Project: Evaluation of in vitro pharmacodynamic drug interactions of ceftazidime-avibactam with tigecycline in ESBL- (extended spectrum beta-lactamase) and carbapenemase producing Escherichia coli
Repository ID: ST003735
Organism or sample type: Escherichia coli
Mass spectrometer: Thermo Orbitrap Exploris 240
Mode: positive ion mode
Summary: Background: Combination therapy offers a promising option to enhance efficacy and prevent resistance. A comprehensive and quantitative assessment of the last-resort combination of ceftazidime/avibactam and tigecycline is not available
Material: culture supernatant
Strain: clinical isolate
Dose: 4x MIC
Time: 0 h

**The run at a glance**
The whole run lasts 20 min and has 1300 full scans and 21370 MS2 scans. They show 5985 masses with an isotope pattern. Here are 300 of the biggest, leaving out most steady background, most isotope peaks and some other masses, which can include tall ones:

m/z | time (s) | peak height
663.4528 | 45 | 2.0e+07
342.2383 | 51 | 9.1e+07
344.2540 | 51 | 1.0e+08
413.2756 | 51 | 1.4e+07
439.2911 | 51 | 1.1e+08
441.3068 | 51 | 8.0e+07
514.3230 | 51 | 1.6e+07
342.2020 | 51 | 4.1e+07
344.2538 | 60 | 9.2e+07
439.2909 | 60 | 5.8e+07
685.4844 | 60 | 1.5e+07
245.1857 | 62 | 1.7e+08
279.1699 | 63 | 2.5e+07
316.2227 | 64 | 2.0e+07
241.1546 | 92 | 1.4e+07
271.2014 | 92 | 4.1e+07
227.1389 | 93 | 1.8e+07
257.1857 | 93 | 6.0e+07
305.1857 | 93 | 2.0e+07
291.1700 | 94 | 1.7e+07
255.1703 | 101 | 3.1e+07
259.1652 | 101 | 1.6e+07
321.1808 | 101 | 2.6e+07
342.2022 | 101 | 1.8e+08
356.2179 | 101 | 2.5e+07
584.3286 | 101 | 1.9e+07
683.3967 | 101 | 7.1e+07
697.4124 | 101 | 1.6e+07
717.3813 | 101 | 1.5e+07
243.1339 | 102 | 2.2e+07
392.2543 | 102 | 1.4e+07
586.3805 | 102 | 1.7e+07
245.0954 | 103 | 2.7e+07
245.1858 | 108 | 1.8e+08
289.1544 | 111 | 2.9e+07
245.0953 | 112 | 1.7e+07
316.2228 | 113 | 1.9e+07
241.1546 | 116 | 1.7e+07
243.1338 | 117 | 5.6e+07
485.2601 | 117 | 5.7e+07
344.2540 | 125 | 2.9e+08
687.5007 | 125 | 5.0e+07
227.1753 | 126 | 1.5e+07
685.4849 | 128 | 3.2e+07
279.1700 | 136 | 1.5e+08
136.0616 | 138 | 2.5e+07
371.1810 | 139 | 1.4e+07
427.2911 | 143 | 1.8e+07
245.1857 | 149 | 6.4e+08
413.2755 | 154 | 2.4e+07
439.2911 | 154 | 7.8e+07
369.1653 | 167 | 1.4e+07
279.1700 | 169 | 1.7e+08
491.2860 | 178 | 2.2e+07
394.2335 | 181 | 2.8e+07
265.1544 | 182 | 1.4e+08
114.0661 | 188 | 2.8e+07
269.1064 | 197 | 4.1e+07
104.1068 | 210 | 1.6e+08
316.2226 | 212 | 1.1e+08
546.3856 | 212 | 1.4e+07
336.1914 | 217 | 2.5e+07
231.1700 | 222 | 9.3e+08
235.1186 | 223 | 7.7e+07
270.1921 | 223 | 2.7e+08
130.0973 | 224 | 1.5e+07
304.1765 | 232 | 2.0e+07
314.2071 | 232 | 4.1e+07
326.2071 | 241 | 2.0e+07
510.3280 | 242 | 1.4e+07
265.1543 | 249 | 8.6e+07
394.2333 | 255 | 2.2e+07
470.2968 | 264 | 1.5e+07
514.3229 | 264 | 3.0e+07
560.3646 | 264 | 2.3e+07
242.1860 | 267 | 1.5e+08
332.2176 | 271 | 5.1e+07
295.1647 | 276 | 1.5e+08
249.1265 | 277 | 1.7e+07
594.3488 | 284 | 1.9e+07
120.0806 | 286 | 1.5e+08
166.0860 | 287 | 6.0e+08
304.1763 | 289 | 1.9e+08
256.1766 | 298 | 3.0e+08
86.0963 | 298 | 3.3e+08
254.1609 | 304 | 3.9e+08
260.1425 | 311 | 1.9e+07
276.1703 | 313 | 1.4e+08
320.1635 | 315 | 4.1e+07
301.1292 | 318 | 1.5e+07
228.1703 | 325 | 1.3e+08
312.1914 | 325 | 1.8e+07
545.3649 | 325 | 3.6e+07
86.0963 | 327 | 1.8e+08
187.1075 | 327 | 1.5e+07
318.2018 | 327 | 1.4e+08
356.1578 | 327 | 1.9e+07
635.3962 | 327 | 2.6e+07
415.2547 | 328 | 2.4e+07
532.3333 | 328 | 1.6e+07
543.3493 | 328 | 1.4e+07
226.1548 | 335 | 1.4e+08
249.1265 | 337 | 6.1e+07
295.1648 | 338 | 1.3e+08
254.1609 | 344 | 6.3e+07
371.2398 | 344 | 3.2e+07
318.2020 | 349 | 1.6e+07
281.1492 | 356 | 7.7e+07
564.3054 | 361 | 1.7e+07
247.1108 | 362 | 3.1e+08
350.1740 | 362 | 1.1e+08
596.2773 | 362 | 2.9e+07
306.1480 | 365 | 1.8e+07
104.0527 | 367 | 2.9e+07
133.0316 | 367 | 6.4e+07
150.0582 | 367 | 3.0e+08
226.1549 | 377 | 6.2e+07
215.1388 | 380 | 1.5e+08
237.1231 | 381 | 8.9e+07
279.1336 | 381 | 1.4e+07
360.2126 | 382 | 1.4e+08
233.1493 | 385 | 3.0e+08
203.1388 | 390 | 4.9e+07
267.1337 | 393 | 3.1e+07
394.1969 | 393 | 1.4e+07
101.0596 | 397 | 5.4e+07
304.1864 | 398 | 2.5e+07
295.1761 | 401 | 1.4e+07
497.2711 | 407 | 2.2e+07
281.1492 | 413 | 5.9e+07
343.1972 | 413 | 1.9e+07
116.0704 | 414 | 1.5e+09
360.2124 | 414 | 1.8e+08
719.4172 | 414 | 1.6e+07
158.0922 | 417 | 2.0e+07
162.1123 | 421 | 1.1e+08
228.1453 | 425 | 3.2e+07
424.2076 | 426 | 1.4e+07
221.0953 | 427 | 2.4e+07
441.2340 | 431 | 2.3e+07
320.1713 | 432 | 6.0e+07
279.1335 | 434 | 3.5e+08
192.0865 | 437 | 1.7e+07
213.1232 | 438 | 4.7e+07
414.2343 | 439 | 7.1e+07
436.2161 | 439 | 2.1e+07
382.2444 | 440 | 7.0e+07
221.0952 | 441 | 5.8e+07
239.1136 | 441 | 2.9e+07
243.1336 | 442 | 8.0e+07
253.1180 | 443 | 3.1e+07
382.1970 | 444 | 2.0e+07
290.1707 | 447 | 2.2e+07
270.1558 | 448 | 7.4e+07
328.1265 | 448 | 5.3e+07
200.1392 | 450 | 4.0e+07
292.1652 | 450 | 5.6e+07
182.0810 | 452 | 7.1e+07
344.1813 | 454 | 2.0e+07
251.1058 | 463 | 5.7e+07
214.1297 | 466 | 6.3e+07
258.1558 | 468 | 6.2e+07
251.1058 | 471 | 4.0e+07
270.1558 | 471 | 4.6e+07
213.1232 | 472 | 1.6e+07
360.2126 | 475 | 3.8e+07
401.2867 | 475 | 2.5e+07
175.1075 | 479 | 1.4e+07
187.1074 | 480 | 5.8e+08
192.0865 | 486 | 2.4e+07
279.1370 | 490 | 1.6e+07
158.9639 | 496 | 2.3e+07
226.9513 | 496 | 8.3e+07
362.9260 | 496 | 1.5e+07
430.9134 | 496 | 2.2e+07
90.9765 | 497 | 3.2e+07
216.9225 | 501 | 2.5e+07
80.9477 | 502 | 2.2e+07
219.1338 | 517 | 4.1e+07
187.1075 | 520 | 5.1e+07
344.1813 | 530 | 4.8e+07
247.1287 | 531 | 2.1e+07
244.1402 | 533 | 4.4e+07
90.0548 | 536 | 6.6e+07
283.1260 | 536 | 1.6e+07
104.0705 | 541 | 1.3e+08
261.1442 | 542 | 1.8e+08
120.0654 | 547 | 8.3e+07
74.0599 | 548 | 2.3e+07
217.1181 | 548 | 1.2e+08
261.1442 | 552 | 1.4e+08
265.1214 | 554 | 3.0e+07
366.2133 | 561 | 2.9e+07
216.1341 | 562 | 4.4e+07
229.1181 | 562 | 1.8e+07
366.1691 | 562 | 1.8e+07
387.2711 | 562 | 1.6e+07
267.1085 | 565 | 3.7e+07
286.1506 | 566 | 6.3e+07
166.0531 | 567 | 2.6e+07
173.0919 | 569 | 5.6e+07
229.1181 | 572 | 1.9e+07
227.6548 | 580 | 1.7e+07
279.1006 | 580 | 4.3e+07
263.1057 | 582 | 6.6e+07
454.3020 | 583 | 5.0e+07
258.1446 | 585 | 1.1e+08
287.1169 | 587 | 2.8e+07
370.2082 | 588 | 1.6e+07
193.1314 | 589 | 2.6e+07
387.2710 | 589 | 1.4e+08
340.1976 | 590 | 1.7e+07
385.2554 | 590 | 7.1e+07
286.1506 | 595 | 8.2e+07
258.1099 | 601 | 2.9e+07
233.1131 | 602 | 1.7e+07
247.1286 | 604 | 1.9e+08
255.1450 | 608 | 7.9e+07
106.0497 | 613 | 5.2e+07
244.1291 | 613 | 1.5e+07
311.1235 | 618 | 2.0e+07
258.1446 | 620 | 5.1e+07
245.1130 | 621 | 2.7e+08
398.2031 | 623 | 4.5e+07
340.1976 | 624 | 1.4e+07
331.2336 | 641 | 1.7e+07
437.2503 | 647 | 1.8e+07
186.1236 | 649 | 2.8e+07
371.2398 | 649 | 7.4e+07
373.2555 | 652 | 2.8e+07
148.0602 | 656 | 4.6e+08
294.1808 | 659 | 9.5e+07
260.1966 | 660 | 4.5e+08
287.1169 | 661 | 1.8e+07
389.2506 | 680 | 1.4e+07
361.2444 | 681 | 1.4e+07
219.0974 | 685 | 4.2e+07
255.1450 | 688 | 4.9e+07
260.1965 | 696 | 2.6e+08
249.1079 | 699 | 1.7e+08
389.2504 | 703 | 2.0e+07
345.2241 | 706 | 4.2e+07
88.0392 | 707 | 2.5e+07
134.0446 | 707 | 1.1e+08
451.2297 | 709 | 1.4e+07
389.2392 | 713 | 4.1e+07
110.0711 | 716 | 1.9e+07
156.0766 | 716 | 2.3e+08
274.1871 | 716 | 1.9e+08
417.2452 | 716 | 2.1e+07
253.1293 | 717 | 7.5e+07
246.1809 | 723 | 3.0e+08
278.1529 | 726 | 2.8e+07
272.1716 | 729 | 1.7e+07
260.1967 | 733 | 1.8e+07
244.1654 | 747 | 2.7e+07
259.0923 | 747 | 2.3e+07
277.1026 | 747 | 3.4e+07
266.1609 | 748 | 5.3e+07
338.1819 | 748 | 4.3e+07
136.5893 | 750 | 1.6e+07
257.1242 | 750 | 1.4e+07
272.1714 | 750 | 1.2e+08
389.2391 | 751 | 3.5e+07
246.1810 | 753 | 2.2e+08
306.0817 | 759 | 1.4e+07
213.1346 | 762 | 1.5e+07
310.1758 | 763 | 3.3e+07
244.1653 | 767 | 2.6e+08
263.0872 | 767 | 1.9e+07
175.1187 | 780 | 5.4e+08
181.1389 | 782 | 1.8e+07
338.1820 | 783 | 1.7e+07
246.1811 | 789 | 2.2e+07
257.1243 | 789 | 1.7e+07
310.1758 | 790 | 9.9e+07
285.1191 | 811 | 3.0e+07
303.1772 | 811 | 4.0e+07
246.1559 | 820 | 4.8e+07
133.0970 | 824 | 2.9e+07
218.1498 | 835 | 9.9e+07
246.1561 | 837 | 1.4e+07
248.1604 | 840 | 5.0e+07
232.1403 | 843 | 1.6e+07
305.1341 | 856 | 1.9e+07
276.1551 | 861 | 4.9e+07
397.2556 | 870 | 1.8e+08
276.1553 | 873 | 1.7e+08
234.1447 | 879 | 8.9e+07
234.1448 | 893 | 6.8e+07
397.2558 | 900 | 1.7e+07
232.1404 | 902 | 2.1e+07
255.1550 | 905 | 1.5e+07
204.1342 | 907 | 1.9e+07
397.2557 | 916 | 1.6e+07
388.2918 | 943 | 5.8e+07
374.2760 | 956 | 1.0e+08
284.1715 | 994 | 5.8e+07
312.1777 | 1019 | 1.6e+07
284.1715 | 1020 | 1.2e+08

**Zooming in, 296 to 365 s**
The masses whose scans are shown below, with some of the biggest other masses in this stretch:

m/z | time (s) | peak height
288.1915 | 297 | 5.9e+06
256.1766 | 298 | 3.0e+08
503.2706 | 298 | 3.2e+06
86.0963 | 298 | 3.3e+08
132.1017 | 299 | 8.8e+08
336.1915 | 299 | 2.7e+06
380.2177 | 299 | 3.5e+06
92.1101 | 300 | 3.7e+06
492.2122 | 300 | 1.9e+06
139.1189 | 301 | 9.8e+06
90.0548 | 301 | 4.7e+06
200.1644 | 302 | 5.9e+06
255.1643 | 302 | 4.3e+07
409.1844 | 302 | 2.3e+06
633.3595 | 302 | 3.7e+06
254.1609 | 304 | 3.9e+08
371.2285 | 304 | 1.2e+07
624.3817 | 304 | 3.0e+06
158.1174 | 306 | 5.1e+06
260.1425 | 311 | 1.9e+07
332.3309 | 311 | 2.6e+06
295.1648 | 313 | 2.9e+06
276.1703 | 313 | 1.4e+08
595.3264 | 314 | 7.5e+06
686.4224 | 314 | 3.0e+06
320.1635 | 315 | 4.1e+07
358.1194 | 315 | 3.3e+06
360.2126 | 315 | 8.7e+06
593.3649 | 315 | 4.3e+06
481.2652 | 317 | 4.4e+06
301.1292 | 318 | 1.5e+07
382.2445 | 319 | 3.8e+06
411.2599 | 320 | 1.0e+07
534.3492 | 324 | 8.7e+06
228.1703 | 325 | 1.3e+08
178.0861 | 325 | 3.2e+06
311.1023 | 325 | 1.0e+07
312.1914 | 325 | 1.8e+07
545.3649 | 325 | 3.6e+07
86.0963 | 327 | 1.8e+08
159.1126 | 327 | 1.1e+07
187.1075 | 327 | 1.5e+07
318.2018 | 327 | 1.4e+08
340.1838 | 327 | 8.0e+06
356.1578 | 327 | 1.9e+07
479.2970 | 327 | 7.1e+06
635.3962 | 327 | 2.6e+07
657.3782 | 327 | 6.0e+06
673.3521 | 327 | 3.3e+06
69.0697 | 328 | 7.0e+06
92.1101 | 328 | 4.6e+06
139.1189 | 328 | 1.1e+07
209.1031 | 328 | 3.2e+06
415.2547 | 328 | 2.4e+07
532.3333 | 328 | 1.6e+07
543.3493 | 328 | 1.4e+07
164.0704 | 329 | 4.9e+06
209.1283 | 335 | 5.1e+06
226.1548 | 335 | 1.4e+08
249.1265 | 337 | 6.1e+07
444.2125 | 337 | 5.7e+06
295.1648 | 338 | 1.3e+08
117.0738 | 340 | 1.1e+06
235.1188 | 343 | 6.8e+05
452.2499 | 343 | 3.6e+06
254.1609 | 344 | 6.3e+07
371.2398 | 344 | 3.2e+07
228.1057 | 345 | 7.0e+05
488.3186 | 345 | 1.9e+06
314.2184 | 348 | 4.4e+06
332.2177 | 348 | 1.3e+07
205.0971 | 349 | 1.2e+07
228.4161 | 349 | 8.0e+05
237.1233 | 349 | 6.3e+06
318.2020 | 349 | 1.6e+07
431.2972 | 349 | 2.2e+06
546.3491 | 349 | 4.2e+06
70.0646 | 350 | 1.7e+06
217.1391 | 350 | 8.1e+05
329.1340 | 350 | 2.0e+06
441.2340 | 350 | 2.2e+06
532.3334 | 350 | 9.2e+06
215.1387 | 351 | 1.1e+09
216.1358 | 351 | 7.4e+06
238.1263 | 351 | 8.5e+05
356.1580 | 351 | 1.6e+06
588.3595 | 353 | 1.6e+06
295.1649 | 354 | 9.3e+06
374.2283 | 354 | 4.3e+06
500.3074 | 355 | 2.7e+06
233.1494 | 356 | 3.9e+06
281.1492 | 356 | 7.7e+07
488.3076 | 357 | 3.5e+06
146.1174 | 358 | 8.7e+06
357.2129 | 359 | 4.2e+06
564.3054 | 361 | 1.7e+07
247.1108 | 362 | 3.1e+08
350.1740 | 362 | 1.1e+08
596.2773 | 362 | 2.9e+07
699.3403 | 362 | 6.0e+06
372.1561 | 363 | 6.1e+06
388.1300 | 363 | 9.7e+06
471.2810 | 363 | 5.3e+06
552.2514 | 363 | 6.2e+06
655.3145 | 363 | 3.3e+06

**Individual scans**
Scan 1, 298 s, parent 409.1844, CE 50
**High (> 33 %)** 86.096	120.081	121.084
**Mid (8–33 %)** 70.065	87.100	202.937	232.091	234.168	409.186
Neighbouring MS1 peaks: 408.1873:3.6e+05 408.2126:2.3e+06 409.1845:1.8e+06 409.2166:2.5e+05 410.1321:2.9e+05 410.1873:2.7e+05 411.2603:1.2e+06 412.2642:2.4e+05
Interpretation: Ion C17H30KN4O5+, likely [M+K]+ of C17H30N4O5; structure open. Class: Polypeptides. Another ion of the same compound would help confirm this.
Assigned peaks:
- m/z 70.065 C4H8N+
- m/z 86.096 C5H12N+
- m/z 120.081 C8H10N+
- m/z 409.186 C17H30KN4O5+ (precursor)

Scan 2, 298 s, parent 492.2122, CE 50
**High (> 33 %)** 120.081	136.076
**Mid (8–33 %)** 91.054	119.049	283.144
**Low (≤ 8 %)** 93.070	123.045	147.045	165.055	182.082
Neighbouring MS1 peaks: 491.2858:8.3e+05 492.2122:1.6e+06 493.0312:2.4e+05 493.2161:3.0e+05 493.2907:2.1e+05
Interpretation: Ion C27H30N3O6+, likely [M+H]+ of C27H29N3O6; structure open.
Ranked candidates for C27H29N3O6 [M+H]+:
- Tyr-Phe-Tyr, NC(Cc1ccc(O)cc1)C(=O)NC(Cc1ccccc1)C(=O)NC(Cc1ccc(O)cc1)C(=O)O 0.26
- Phe-Tyr-Tyr, NC(Cc1ccccc1)C(=O)NC(Cc1ccc(O)cc1)C(=O)NC(Cc1ccc(O)cc1)C(=O)O 0.19
- other 0.55
Assigned peaks:
- m/z 91.054 C7H7+
- m/z 119.049 C8H7O+
- m/z 120.081 C8H10N+
- m/z 136.076 C8H10NO+
- m/z 283.144 C17H19N2O2+

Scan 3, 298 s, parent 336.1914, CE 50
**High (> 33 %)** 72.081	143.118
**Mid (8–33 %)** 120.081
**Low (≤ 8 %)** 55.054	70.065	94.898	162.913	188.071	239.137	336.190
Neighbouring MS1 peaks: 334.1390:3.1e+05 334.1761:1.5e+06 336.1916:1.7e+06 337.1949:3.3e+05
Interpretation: Ion C17H26N3O4+, likely [M+H]+ of C17H25N3O4; structure open. Class: Polypeptides.
Ranked candidates for C17H25N3O4 [M+H]+:
- Ala-Val-Phe, CC(N)C(=O)NC(C(=O)NC(Cc1ccccc1)C(=O)O)C(C)C 0.24
- Val-Ala-Phe, CC(NC(=O)C(N)C(C)C)C(=O)NC(Cc1ccccc1)C(=O)O 0.22
- other 0.54
Assigned peaks:
- m/z 55.054 C4H7+
- m/z 70.065 C4H8N+
- m/z 72.081 C4H10N+
- m/z 120.081 C8H10N+
- m/z 143.118 C7H15N2O+
- m/z 188.071 C11H10NO2+
- m/z 336.190 C17H26N3O4+ (precursor)

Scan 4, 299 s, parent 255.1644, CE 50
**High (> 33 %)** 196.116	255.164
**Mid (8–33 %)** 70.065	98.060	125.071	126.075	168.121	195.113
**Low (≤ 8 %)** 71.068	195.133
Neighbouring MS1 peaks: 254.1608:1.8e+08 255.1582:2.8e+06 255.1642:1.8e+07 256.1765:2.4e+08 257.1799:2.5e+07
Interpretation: Composition C11H20N5O2+; not identified further. The selected precursor is its M+1 isotope peak.

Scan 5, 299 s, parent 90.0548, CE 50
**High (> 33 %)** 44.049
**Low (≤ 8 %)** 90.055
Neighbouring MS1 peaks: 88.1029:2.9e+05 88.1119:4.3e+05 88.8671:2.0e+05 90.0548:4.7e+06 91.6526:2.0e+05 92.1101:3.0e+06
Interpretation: Composition C3H8NO2+; not identified further. May be an in-source fragment.
Assigned peaks:
- m/z 44.049 C2H6N+ (CH2O2 lost)
- m/z 90.055 C3H8NO2+ (precursor)

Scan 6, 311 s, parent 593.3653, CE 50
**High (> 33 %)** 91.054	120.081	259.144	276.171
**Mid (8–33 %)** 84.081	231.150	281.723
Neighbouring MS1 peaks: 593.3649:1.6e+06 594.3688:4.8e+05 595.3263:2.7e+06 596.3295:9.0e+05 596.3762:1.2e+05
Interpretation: Fragments with one fitting formula: 120.081 C8H10N+, 91.054 C7H7+, 84.081 C5H10N+. Possible markers: 120.081 (phenylalanine immonium), 91.054 (benzyl or tropylium), 84.081 (lysine or pipecolate immonium).

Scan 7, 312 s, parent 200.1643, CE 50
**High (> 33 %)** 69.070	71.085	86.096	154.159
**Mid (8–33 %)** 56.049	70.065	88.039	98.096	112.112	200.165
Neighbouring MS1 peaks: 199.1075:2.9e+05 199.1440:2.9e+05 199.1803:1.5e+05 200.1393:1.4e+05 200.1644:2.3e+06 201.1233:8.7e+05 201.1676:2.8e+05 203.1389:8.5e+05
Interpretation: Ion C11H22NO2+, likely [M+H]+ of C11H21NO2; structure open.
Assigned peaks:
- m/z 56.049 C3H6N+
- m/z 69.070 C5H9+
- m/z 70.065 C4H8N+
- m/z 71.085 C5H11+
- m/z 86.096 C5H12N+
- m/z 88.039 C3H6NO2+
- m/z 98.096 C6H12N+
- m/z 112.112 C7H14N+ (C4H8O2 lost)
- m/z 154.159 C10H20N+ (CH2O2 lost)
- m/z 200.165 C11H22NO2+ (precursor)

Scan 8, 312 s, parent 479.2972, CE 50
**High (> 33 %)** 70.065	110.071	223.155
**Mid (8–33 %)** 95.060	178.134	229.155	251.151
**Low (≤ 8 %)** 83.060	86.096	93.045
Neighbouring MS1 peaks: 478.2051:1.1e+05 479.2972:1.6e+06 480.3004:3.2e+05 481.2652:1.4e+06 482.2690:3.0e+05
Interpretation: Composition C23H39N6O5+; not identified further. Class: Polypeptides.
Assigned peaks:
- m/z 70.065 C4H8N+
- m/z 83.060 C4H7N2+
- m/z 86.096 C5H12N+
- m/z 95.060 C5H7N2+
- m/z 110.071 C5H8N3+
- m/z 178.134 C10H16N3+
- m/z 223.155 C11H19N4O+
- m/z 229.155 C11H21N2O3+
- m/z 251.151 C12H19N4O2+

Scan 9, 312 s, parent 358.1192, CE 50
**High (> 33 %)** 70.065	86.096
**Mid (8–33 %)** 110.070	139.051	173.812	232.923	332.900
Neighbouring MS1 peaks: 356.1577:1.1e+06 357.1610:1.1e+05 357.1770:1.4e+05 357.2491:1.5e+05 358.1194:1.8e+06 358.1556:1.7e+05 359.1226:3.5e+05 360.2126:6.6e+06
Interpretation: Ion C13H25KN3O4S+, likely [M+K]+ of C13H25N3O4S; structure open. Class: Carboxylic acids and derivatives. Another ion of the same compound would help confirm this.
Assigned peaks:
- m/z 70.065 C4H8N+
- m/z 86.096 C5H12N+
- m/z 110.070 C5H8N3+
- m/z 139.051 C6H7N2O2+

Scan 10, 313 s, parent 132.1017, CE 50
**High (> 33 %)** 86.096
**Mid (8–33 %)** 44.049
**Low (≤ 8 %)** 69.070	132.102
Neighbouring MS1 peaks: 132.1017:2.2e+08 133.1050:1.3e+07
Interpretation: Formula C6H13NO2, ion [M+H]+. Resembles Leucine (CC(C)CC(N)C(=O)O) but not peak for peak; possibly an isomer. The isomer Norleucine (CCCCC(N)C(=O)O) fits about as well.
Assigned peaks:
- m/z 44.049 C2H6N+ (C4H8O2 lost)
- m/z 69.070 C5H9+ (CH5NO2 lost)
- m/z 86.096 C5H12N+ (CH2O2 lost)
- m/z 132.102 C6H14NO2+ (precursor)

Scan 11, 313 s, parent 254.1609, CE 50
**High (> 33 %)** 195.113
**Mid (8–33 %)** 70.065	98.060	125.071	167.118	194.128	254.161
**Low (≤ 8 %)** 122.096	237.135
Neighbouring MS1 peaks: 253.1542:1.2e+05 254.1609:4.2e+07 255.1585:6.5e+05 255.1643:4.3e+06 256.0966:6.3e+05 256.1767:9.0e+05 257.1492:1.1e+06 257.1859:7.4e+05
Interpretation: Composition C11H20N5O2+; not identified further. Class: Carboxylic acids and derivatives.
Assigned peaks:
- m/z 70.065 C4H8N+
- m/z 98.060 C5H8NO+
- m/z 125.071 C6H9N2O+
- m/z 167.118 C9H15N2O+ (C2H5N3O lost)
- m/z 194.128 C10H16N3O+ (CH4N2O lost)
- m/z 195.113 C10H15N2O2+ (CH5N3 lost)
- m/z 254.161 C11H20N5O2+ (precursor)

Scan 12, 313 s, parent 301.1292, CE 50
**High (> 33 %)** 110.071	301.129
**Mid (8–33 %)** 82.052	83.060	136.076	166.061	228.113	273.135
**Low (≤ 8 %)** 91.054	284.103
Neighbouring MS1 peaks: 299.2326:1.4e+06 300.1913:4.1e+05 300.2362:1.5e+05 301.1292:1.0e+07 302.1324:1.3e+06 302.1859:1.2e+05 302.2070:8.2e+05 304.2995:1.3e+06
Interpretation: Ion C15H17N4O3+, likely [M+H]+ of C15H16N4O3; structure open.
Ranked candidates:
- O=C1NC(Cc2cnc[nH]2)C(=O)NC1Cc1ccc(O)cc1 as [M+H]+ (in silico) 0.19
- YH dipeptide, NC(Cc1ccc(O)cc1)C(=O)NC(Cc1cnc[nH]1)C(=O)O as [M+H-H2O]+ 0.05
- other 0.76
Assigned peaks:
- m/z 83.060 C4H7N2+
- m/z 91.054 C7H7+
- m/z 110.071 C5H8N3+
- m/z 136.076 C8H10NO+
- m/z 166.061 C7H8N3O2+
- m/z 228.113 C13H14N3O+ (C2H3NO2 lost)
- m/z 273.135 C14H17N4O2+ (CO lost)
- m/z 284.103 C15H14N3O3+ (NH3 lost)
- m/z 301.129 C15H17N4O3+ (precursor)

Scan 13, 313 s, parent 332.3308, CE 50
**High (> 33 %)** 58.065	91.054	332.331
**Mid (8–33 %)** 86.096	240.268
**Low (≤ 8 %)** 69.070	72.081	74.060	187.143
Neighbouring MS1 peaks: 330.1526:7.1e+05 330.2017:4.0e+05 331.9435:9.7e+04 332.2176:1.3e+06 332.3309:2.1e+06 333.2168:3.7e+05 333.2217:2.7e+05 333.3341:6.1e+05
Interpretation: Composition C23H42N+; not identified further.
Assigned peaks:
- m/z 58.065 C3H8N+
- m/z 72.081 C4H10N+
- m/z 86.096 C5H12N+
- m/z 91.054 C7H7+
- m/z 240.268 C16H34N+ (C7H8 lost)
- m/z 332.331 C23H42N+ (precursor)

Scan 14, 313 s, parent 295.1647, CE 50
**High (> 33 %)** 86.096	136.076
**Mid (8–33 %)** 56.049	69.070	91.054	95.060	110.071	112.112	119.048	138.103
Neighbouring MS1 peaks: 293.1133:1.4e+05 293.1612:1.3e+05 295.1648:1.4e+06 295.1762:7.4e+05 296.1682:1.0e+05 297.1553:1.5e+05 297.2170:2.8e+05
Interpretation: H-Leu-Tyr-OH, CC(C)CC(N)C(=O)NC(Cc1ccc(O)cc1)C(=O)O or a close isomer (C15H22N2O4, [M+H]+). Class: Carboxylic acids and derivatives.
Ranked candidates for C15H22N2O4 [M+H]+:
- H-Leu-Tyr-OH, CC(C)CC(N)C(=O)NC(Cc1ccc(O)cc1)C(=O)O 0.29
- Ile-Tyr, CCC(C)C(N)C(=O)NC(Cc1ccc(O)cc1)C(=O)O 0.14
- other 0.57
Assigned peaks:
- m/z 56.049 C3H6N+
- m/z 69.070 C5H9+
- m/z 86.096 C5H12N+
- m/z 91.054 C7H7+
- m/z 95.060 C5H7N2+
- m/z 112.112 C7H14N+
- m/z 119.048 C8H7O+
- m/z 136.076 C8H10NO+

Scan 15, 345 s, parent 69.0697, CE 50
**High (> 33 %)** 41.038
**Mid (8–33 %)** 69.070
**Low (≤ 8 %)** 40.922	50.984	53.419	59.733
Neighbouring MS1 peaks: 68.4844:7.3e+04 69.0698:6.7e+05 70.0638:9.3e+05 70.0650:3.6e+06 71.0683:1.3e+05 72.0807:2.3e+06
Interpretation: Composition C5H9+; not identified further. May be an in-source fragment.
Assigned peaks:
- m/z 41.038 C3H5+ (C2H4 lost)
- m/z 69.070 C5H9+ (precursor)

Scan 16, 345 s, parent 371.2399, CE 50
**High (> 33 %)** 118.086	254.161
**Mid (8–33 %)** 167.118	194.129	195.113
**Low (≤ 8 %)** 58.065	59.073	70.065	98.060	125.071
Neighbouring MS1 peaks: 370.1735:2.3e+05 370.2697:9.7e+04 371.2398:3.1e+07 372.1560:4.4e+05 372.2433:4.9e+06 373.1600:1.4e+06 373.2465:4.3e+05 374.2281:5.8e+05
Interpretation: Ranked ion formulas (unconfirmed): C16H31N6O4+, score 0.60. Top candidate: [M+H]+ of C16H30N6O4. If C16H31N6O4+: fragment formulas: 254.161 C11H20N5O2+, 195.113 C10H15N2O2+, 194.129 C10H16N3O+, 167.118 C9H15N2O+, 125.071 C6H9N2O+, 118.086 C5H12NO2+, 70.065 C4H8N+.

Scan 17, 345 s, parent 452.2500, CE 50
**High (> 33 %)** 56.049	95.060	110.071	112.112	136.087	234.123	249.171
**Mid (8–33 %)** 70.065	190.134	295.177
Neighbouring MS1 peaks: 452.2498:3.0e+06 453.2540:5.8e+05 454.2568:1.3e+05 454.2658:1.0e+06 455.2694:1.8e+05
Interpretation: Tentative composition C21H34N5O6+. This scan alone may not settle the call.
Assigned peaks:
- m/z 56.049 C3H6N+
- m/z 70.065 C4H8N+
- m/z 95.060 C5H7N2+
- m/z 110.071 C5H8N3+
- m/z 112.112 C7H14N+
- m/z 136.087 C7H10N3+
- m/z 190.134 C11H16N3+
- m/z 234.123 C12H16N3O2+
- m/z 249.171 C13H21N4O+
- m/z 295.177 C14H23N4O3+

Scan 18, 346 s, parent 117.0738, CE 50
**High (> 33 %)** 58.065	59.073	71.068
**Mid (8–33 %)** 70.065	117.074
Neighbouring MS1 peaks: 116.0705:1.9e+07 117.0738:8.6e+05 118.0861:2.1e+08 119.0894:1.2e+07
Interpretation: [M+H]+ of C5H9NO2, probably Proline, O=C(O)C1CCCN1. Class: Carboxylic acids and derivatives. The selected precursor is its M+1 isotope peak.

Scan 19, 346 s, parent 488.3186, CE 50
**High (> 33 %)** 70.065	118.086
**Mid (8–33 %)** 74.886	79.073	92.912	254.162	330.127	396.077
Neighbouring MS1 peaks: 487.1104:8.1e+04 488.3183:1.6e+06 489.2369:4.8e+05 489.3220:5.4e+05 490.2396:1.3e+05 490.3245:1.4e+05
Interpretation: Ranked ion formulas (unconfirmed): C29H46NO3S+, score 0.55. Top candidate: [M+H]+ of C29H45NO3S. If C29H46NO3S+: fragment formulas: 118.086 C5H12NO2+, 70.065 C4H8N+.

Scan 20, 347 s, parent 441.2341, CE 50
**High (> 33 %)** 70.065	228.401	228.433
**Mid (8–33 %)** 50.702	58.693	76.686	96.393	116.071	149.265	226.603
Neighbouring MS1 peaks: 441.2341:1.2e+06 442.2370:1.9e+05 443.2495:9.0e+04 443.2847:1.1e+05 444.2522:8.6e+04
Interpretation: Composition C20H33N4O7+; not identified further. This scan alone may not settle the call. Much of the strong signal is not assigned to this ion.

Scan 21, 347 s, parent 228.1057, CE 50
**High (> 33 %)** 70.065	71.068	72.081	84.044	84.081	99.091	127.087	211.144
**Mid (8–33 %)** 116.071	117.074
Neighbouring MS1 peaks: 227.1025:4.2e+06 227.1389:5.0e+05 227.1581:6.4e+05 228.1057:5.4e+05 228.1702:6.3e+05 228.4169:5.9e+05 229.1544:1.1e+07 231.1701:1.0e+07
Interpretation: Composition C10H15N2O4+; not identified further. Class: Carboxylic acids and derivatives. The selected precursor is its M+1 isotope peak. The spectrum may be mixed.

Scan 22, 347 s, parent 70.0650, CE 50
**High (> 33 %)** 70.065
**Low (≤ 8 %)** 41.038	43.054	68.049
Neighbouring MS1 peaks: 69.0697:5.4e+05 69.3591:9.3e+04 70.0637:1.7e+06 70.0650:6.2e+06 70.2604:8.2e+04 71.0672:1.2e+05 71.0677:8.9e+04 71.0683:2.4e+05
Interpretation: Composition C4H8N+; not identified further. May be an in-source fragment.
Assigned peaks:
- m/z 41.038 C3H5+ (CH3N lost)
- m/z 43.054 C3H7+ (HCN lost)
- m/z 70.065 C4H8N+ (precursor)

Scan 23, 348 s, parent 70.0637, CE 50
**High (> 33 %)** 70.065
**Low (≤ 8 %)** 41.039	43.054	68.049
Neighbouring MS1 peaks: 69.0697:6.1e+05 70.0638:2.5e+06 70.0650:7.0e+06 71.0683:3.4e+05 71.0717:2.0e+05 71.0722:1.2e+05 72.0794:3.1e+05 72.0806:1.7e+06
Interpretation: Tentative composition C4H8N+.
Assigned peaks:
- m/z 41.039 C3H5+ (CH3N lost)
- m/z 43.054 C3H7+ (HCN lost)
- m/z 70.065 C4H8N+ (precursor)

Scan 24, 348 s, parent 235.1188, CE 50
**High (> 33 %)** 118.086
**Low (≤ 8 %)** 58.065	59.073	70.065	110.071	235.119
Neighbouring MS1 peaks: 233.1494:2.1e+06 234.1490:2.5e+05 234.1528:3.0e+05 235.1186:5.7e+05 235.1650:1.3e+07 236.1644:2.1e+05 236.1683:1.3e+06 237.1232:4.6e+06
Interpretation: [M+H]+ of C11H14N4O2, probably Cyclo(his-pro), O=C1C(Cc2cnc[nH]2)N=C(O)C2CCCN12. Class: Carboxylic acids and derivatives. This scan alone may not settle the call. The spectrum may be mixed.
Ranked candidates for C11H14N4O2 [M+H]+:
- Cyclo(his-pro), O=C1C(Cc2cnc[nH]2)N=C(O)C2CCCN12 0.81
- other 0.19
Assigned peaks:
- m/z 58.065 C3H8N+
- m/z 110.071 C5H8N3+ histidine immonium
- m/z 118.086 C5H12NO2+
- m/z 235.119 C11H15N4O2+ (precursor)

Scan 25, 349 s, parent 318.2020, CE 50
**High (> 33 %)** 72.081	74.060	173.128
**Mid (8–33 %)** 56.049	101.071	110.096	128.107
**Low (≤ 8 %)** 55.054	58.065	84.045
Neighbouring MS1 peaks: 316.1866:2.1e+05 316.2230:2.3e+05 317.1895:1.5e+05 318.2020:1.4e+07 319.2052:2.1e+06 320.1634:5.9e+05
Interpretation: Tentatively Thr-Val-Val, CC(C)C(NC(=O)C(NC(=O)C(N)C(C)O)C(C)C)C(=O)O or a related isomer (C14H27N3O5, [M+H]+). Class: Polypeptides.
Assigned peaks:
- m/z 55.054 C4H7+
- m/z 56.049 C3H6N+
- m/z 58.065 C3H8N+
- m/z 72.081 C4H10N+
- m/z 74.060 C3H8NO+
- m/z 84.045 C4H6NO+
- m/z 101.071 C4H9N2O+
- m/z 110.096 C7H12N+
- m/z 128.107 C7H14NO+
- m/z 173.128 C8H17N2O2+

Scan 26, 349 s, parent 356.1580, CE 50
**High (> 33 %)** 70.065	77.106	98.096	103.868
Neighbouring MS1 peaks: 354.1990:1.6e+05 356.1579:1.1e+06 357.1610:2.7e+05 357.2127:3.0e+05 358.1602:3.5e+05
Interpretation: Elutes with scan 25, and together they fit one molecule, C14H27N3O5, as [M+H]+ there and [M+K]+ here. Tentatively Thr-Val-Val, CC(C)C(NC(=O)C(NC(=O)C(N)C(C)O)C(C)C)C(=O)O or a related isomer (C14H27N3O5, [M+K]+). Class: Polypeptides. Another ion of the same compound would help confirm this.
Assigned peaks:
- m/z 70.065 C4H8N+
- m/z 98.096 C6H12N+

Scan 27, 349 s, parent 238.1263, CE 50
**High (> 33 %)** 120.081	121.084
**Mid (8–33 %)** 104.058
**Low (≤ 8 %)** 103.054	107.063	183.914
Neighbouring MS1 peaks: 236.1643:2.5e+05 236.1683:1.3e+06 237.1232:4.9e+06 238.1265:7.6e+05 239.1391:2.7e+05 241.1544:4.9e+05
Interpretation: Composition C12H17N2O3+; not identified further. The selected precursor is its M+1 isotope peak.

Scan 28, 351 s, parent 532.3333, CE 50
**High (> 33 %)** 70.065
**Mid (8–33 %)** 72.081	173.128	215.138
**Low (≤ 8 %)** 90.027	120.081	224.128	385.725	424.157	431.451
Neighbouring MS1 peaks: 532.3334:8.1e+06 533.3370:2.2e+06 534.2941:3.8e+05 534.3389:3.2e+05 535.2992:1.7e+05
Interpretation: Fragments with one fitting formula: 173.128 C8H17N2O2+, 120.081 C8H10N+, 72.081 C4H10N+, 70.065 C4H8N+. Possible markers: 70.065 (proline immonium).

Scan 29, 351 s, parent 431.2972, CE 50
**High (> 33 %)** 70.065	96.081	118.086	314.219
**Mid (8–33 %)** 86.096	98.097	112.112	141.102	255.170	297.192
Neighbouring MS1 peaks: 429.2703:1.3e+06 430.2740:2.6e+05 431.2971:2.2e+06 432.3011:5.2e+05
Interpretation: Fragments with one fitting formula: 141.102 C7H13N2O+, 118.086 C5H12NO2+, 112.112 C7H14N+, 98.097 C6H12N+, 96.081 C6H10N+, 86.096 C5H12N+, 70.065 C4H8N+. Possible markers: 70.065 (proline immonium). Ranked ion formulas (unconfirmed): C19H39N6O5+, score 0.21.

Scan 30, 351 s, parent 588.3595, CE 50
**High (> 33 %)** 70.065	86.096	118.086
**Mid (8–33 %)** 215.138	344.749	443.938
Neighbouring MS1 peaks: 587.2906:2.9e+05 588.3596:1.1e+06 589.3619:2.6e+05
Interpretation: Fragments with one fitting formula: 118.086 C5H12NO2+, 86.096 C5H12N+, 70.065 C4H8N+. Possible markers: 86.096 (leucine or isoleucine immonium), 70.065 (proline immonium). Ranked ion formulas (unconfirmed): C26H54NO13+, score 0.15.

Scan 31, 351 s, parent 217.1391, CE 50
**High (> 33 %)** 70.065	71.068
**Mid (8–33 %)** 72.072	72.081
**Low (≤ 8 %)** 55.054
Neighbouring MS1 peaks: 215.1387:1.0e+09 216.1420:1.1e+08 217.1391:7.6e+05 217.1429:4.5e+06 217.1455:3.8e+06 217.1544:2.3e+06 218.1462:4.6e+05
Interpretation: Unassigned. The spectrum may be mixed.

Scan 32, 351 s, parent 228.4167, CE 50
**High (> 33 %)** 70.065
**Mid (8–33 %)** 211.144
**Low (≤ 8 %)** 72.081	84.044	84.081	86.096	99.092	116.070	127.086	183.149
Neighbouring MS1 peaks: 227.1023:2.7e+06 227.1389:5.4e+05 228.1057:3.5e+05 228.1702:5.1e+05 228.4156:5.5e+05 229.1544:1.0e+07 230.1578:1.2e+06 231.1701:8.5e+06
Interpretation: Unassigned. The spectrum may be mixed.

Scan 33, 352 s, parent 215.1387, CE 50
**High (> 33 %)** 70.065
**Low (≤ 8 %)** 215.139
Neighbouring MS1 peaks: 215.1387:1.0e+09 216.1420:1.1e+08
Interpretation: Tentatively H-Pro-Val-OH, CC(C)C(NC(=O)C1CCCN1)C(=O)O or a related isomer (C10H18N2O3, [M+H]+). Class: Carboxylic acids and derivatives. This scan alone may not settle the call.
Assigned peaks:
- m/z 70.065 C4H8N+
- m/z 215.139 C10H19N2O3+ (precursor)

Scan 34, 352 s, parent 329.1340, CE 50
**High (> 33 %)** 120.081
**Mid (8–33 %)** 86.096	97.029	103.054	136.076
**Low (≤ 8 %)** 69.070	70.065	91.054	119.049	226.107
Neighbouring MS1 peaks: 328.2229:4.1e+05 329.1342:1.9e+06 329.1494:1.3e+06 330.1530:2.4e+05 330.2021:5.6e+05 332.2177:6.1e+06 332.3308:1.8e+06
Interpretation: Ranked ion formulas (unconfirmed): C14H21N2O7+, score 0.82. Top candidate: [M+H]+ of C14H20N2O7. If C14H21N2O7+: assigned ions: 226.107 C11H16NO4+, 136.076 C8H10NO+, 120.081 C8H10N+, 119.049 C8H7O+, 103.054 C8H7+, 97.029 C5H5O2+, 91.054 C7H7+, 86.096 C5H12N+, 70.065 C4H8N+, 69.070 C5H9+.

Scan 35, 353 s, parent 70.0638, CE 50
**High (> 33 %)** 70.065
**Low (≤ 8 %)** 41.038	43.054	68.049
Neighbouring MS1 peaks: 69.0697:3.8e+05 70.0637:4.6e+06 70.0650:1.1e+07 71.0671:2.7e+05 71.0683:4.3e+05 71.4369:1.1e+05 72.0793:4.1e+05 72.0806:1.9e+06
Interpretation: Tentative composition C4H8N+.
Assigned peaks:
- m/z 41.038 C3H5+ (CH3N lost)
- m/z 43.054 C3H7+ (HCN lost)
- m/z 70.065 C4H8N+ (precursor)

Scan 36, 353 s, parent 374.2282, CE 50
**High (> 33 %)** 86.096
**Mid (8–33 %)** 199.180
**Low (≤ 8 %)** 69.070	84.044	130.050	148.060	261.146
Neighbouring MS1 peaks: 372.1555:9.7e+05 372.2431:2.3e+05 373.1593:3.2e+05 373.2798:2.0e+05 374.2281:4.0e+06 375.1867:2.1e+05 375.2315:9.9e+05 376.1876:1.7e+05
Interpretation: Tentatively Ile-Ile-Glu, CCC(C)C(N)C(=O)NC(C(=O)NC(CCC(=O)O)C(=O)O)C(C)CC or a related isomer (C17H31N3O6, [M+H]+).
Ranked candidates for C17H31N3O6 [M+H]+:
- Ile-Ile-Glu, CCC(C)C(N)C(=O)NC(C(=O)NC(CCC(=O)O)C(=O)O)C(C)CC 0.16
- Leu-Leu-Glu, CC(C)CC(N)C(=O)NC(CC(C)C)C(=O)NC(CCC(=O)O)C(=O)O 0.10
- Ile-Leu-Glu, CCC(C)C(N)C(=O)NC(CC(C)C)C(=O)NC(CCC(=O)O)C(=O)O 0.07
- Leu-Ile-Glu, CCC(C)C(NC(=O)C(N)CC(C)C)C(=O)NC(CCC(=O)O)C(=O)O 0.05
- other 0.62
Assigned peaks:
- m/z 69.070 C5H9+
- m/z 86.096 C5H12N+
- m/z 148.060 C5H10NO4+
- m/z 199.180 C11H23N2O+

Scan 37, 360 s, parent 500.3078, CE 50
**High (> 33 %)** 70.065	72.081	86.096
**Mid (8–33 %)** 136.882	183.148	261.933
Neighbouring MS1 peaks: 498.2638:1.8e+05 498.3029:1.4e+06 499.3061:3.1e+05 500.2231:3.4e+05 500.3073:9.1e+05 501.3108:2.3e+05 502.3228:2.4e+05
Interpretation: Fragments with one fitting formula: 86.096 C5H12N+, 72.081 C4H10N+, 70.065 C4H8N+. Possible markers: 86.096 (leucine or isoleucine immonium), 70.065 (proline immonium).

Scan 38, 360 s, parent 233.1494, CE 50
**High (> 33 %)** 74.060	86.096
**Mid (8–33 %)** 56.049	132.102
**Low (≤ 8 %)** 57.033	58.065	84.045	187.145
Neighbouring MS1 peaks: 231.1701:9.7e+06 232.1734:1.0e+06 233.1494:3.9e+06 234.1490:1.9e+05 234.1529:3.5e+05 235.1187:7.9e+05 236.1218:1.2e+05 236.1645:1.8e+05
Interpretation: Ion C10H21N2O4+, likely [M+H]+ of C10H20N2O4; structure open.
Assigned peaks:
- m/z 56.049 C3H6N+
- m/z 58.065 C3H8N+
- m/z 74.060 C3H8NO+
- m/z 86.096 C5H12N+
- m/z 132.102 C6H14NO2+
- m/z 187.145 C9H19N2O2+ (CH2O2 lost)

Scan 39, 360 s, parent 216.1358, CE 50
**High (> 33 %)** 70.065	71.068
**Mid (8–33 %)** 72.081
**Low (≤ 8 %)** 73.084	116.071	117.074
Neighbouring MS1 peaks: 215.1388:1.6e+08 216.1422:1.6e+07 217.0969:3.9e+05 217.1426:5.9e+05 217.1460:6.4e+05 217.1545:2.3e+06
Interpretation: Fragments with one fitting formula: 116.071 C5H10NO2+, 72.081 C4H10N+, 70.065 C4H8N+. Possible markers: 70.065 (proline immonium). The spectrum may be mixed.

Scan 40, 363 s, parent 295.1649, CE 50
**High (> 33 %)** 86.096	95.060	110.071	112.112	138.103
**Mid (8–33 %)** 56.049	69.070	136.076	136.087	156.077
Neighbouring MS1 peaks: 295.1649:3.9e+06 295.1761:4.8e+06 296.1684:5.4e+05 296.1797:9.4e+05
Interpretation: [M+H]+ of C15H22N2O4; probably H-Leu-Tyr-OH, CC(C)CC(N)C(=O)NC(Cc1ccc(O)cc1)C(=O)O or a near isomer. Class: Carboxylic acids and derivatives. The spectrum may be mixed.
Ranked candidates for C15H22N2O4 [M+H]+:
- H-Leu-Tyr-OH, CC(C)CC(N)C(=O)NC(Cc1ccc(O)cc1)C(=O)O 0.29
- Ile-Tyr, CCC(C)C(N)C(=O)NC(Cc1ccc(O)cc1)C(=O)O 0.14
- other 0.57
Assigned peaks:
- m/z 56.049 C3H6N+
- m/z 69.070 C5H9+
- m/z 86.096 C5H12N+
- m/z 95.060 C5H7N2+
- m/z 112.112 C7H14N+
- m/z 136.076 C8H10NO+
- m/z 136.087 C9H12O+•

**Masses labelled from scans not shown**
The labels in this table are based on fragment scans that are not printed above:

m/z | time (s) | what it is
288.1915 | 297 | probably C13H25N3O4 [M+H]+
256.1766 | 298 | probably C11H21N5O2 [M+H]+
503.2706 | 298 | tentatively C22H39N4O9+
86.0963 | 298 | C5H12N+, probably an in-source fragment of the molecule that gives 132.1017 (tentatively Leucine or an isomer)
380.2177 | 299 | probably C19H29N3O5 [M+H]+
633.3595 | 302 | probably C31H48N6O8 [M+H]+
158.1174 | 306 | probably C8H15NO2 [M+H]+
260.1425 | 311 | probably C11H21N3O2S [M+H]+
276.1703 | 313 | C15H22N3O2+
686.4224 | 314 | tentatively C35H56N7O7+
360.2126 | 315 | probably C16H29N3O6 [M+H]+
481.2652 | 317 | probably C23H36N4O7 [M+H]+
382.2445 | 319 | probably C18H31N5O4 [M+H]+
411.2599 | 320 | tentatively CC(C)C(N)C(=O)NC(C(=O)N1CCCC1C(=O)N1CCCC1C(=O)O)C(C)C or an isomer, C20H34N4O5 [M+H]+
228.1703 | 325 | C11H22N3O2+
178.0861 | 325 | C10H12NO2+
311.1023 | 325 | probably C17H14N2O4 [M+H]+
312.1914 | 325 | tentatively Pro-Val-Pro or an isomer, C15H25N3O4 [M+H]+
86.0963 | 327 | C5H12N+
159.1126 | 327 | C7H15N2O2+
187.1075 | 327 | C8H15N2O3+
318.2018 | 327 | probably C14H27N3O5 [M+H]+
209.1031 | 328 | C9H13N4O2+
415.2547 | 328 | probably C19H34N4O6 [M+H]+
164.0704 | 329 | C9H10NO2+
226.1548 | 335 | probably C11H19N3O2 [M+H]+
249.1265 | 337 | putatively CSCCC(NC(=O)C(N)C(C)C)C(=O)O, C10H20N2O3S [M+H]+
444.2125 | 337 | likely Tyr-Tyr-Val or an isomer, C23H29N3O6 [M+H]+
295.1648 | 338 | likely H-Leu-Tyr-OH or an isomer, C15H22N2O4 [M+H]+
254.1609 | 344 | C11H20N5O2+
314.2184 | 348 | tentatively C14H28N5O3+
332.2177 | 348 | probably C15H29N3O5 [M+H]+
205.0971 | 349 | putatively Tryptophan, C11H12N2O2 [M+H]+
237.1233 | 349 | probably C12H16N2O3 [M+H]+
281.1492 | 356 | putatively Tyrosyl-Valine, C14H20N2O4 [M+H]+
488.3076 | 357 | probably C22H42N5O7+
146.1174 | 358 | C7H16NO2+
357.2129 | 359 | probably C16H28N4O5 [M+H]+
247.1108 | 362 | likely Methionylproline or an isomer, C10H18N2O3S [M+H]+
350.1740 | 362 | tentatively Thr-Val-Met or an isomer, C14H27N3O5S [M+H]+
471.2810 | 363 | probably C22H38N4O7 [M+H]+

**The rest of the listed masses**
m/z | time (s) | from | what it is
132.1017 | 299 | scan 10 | tentatively Leucine or an isomer, C6H13NO2 [M+H]+
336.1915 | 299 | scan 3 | probably C17H25N3O4 [M+H]+
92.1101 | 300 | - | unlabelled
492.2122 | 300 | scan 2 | probably C27H29N3O6 [M+H]+
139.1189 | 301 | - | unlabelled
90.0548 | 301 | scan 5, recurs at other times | C3H8NO2+ (perhaps background, or a peak's tail)
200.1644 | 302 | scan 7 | probably C11H21NO2 [M+H]+
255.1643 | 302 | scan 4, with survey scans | probably an isotope peak of 254.1609
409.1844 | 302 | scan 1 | probably C17H30N4O5 [M+K]+
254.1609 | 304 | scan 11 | C11H20N5O2+
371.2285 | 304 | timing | probably [M+H]+ of the molecule that gives 409.1844 (C17H30N4O5)
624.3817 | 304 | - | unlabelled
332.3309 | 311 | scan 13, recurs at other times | C23H42N+ (perhaps background, or a peak's tail)
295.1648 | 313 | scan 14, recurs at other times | H-Leu-Tyr-OH or an isomer, C15H22N2O4 [M+H]+ (perhaps background, or a peak's tail)
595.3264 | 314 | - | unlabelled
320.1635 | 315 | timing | probably [M+H]+ of the molecule that gives 358.1194 (C13H25N3O4S)
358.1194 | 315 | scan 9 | probably C13H25N3O4S [M+K]+
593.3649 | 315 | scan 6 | unlabelled
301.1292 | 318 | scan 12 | probably C15H16N4O3 [M+H]+
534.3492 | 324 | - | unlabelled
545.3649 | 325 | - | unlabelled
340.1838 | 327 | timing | probably [M+Na]+ of the molecule that gives 318.2018 (C14H27N3O5)
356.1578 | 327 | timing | probably [M+K]+ of the molecule that gives 318.2018 (C14H27N3O5)
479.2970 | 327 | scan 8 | C23H39N6O5+
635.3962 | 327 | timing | probably [2M+H]+ of the molecule that gives 318.2018 (C14H27N3O5)
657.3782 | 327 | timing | probably [2M+Na]+ of the molecule that gives 318.2018 (C14H27N3O5)
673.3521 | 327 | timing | probably [2M+K]+ of the molecule that gives 318.2018 (C14H27N3O5)
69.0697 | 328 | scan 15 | C5H9+
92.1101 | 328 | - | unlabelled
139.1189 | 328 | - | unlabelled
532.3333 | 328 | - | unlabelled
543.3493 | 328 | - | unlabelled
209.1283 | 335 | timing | probably [M+H-NH3]+ of the molecule that gives 226.1548 (C11H19N3O2)
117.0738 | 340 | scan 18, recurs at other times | perhaps an isotope peak of C5H10NO2+ (perhaps background, or a peak's tail)
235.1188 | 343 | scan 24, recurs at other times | likely Cyclo(his-pro), C11H14N4O2 [M+H]+ (the spectrum may be mixed) (perhaps background, or a peak's tail)
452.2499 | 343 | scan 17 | tentatively C21H34N5O6+
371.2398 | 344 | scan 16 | unlabelled
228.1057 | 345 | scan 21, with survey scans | probably an isotope peak of 227.1024
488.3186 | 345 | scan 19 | unlabelled
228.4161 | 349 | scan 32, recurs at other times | unlabelled (perhaps background, or a peak's tail)
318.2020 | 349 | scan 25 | tentatively Thr-Val-Val or an isomer, C14H27N3O5 [M+H]+
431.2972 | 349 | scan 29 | unlabelled
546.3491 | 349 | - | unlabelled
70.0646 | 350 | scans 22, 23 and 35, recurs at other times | C4H8N+ (perhaps background, or a peak's tail)
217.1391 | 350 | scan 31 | unlabelled
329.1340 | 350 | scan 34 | unlabelled
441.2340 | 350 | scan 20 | probably C20H33N4O7+ (the spectrum may be mixed)
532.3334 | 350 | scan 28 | unlabelled
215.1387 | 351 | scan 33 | tentatively H-Pro-Val-OH or an isomer, C10H18N2O3 [M+H]+
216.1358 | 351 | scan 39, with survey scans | probably an isotope peak of 215.1387
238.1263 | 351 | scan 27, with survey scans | probably an isotope peak of 237.1233
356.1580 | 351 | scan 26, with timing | probably [M+K]+ of the molecule that gives 318.2020 (tentatively Thr-Val-Val or an isomer)
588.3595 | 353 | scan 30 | unlabelled
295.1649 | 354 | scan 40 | likely H-Leu-Tyr-OH or an isomer, C15H22N2O4 [M+H]+ (the spectrum may be mixed)
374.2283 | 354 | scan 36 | tentatively Ile-Ile-Glu or an isomer, C17H31N3O6 [M+H]+
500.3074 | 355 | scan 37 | unlabelled
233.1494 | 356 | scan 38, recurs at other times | probably C10H20N2O4 [M+H]+ (perhaps background, or a peak's tail)
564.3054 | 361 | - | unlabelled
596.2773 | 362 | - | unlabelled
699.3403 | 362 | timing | probably [2M+H]+ of the molecule that gives 350.1740 (tentatively Thr-Val-Met or an isomer)
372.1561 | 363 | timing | probably [M+Na]+ of the molecule that gives 350.1740 (tentatively Thr-Val-Met or an isomer)
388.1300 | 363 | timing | probably [M+K]+ of the molecule that gives 350.1740 (tentatively Thr-Val-Met or an isomer)
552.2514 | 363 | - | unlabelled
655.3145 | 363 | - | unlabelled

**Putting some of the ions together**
- At 299 s, 2 masses probably come from one molecule, tentatively Leucine or an isomer (C6H13NO2): 132.1017 [M+H]+ and 86.0963 fragment.
- At 302 s, 2 masses probably come from one molecule, C17H30N4O5: 409.1844 [M+K]+ and 371.2285 [M+H]+.
- At 315 s, 2 masses probably come from one molecule, C13H25N3O4S: 358.1194 [M+K]+ and 320.1635 [M+H]+.
- At 327 s, 6 masses probably come from one molecule, C14H27N3O5: 318.2018 [M+H]+, 340.1838 [M+Na]+, 356.1578 [M+K]+, 635.3962 [2M+H]+, 657.3782 [2M+Na]+ and 673.3521 [2M+K]+.
- At 335 s, 2 masses probably come from one molecule, C11H19N3O2: 226.1548 [M+H]+ and 209.1283 [M+H-NH3]+.
- At 349 s, 2 masses probably come from one molecule, tentatively Thr-Val-Val or an isomer (C14H27N3O5): 318.2020 [M+H]+ and 356.1580 [M+K]+.
- At 362 s, 4 masses probably come from one molecule, tentatively Thr-Val-Met or an isomer (C14H27N3O5S): 350.1740 [M+H]+, 372.1561 [M+Na]+, 388.1300 [M+K]+ and 699.3403 [2M+H]+.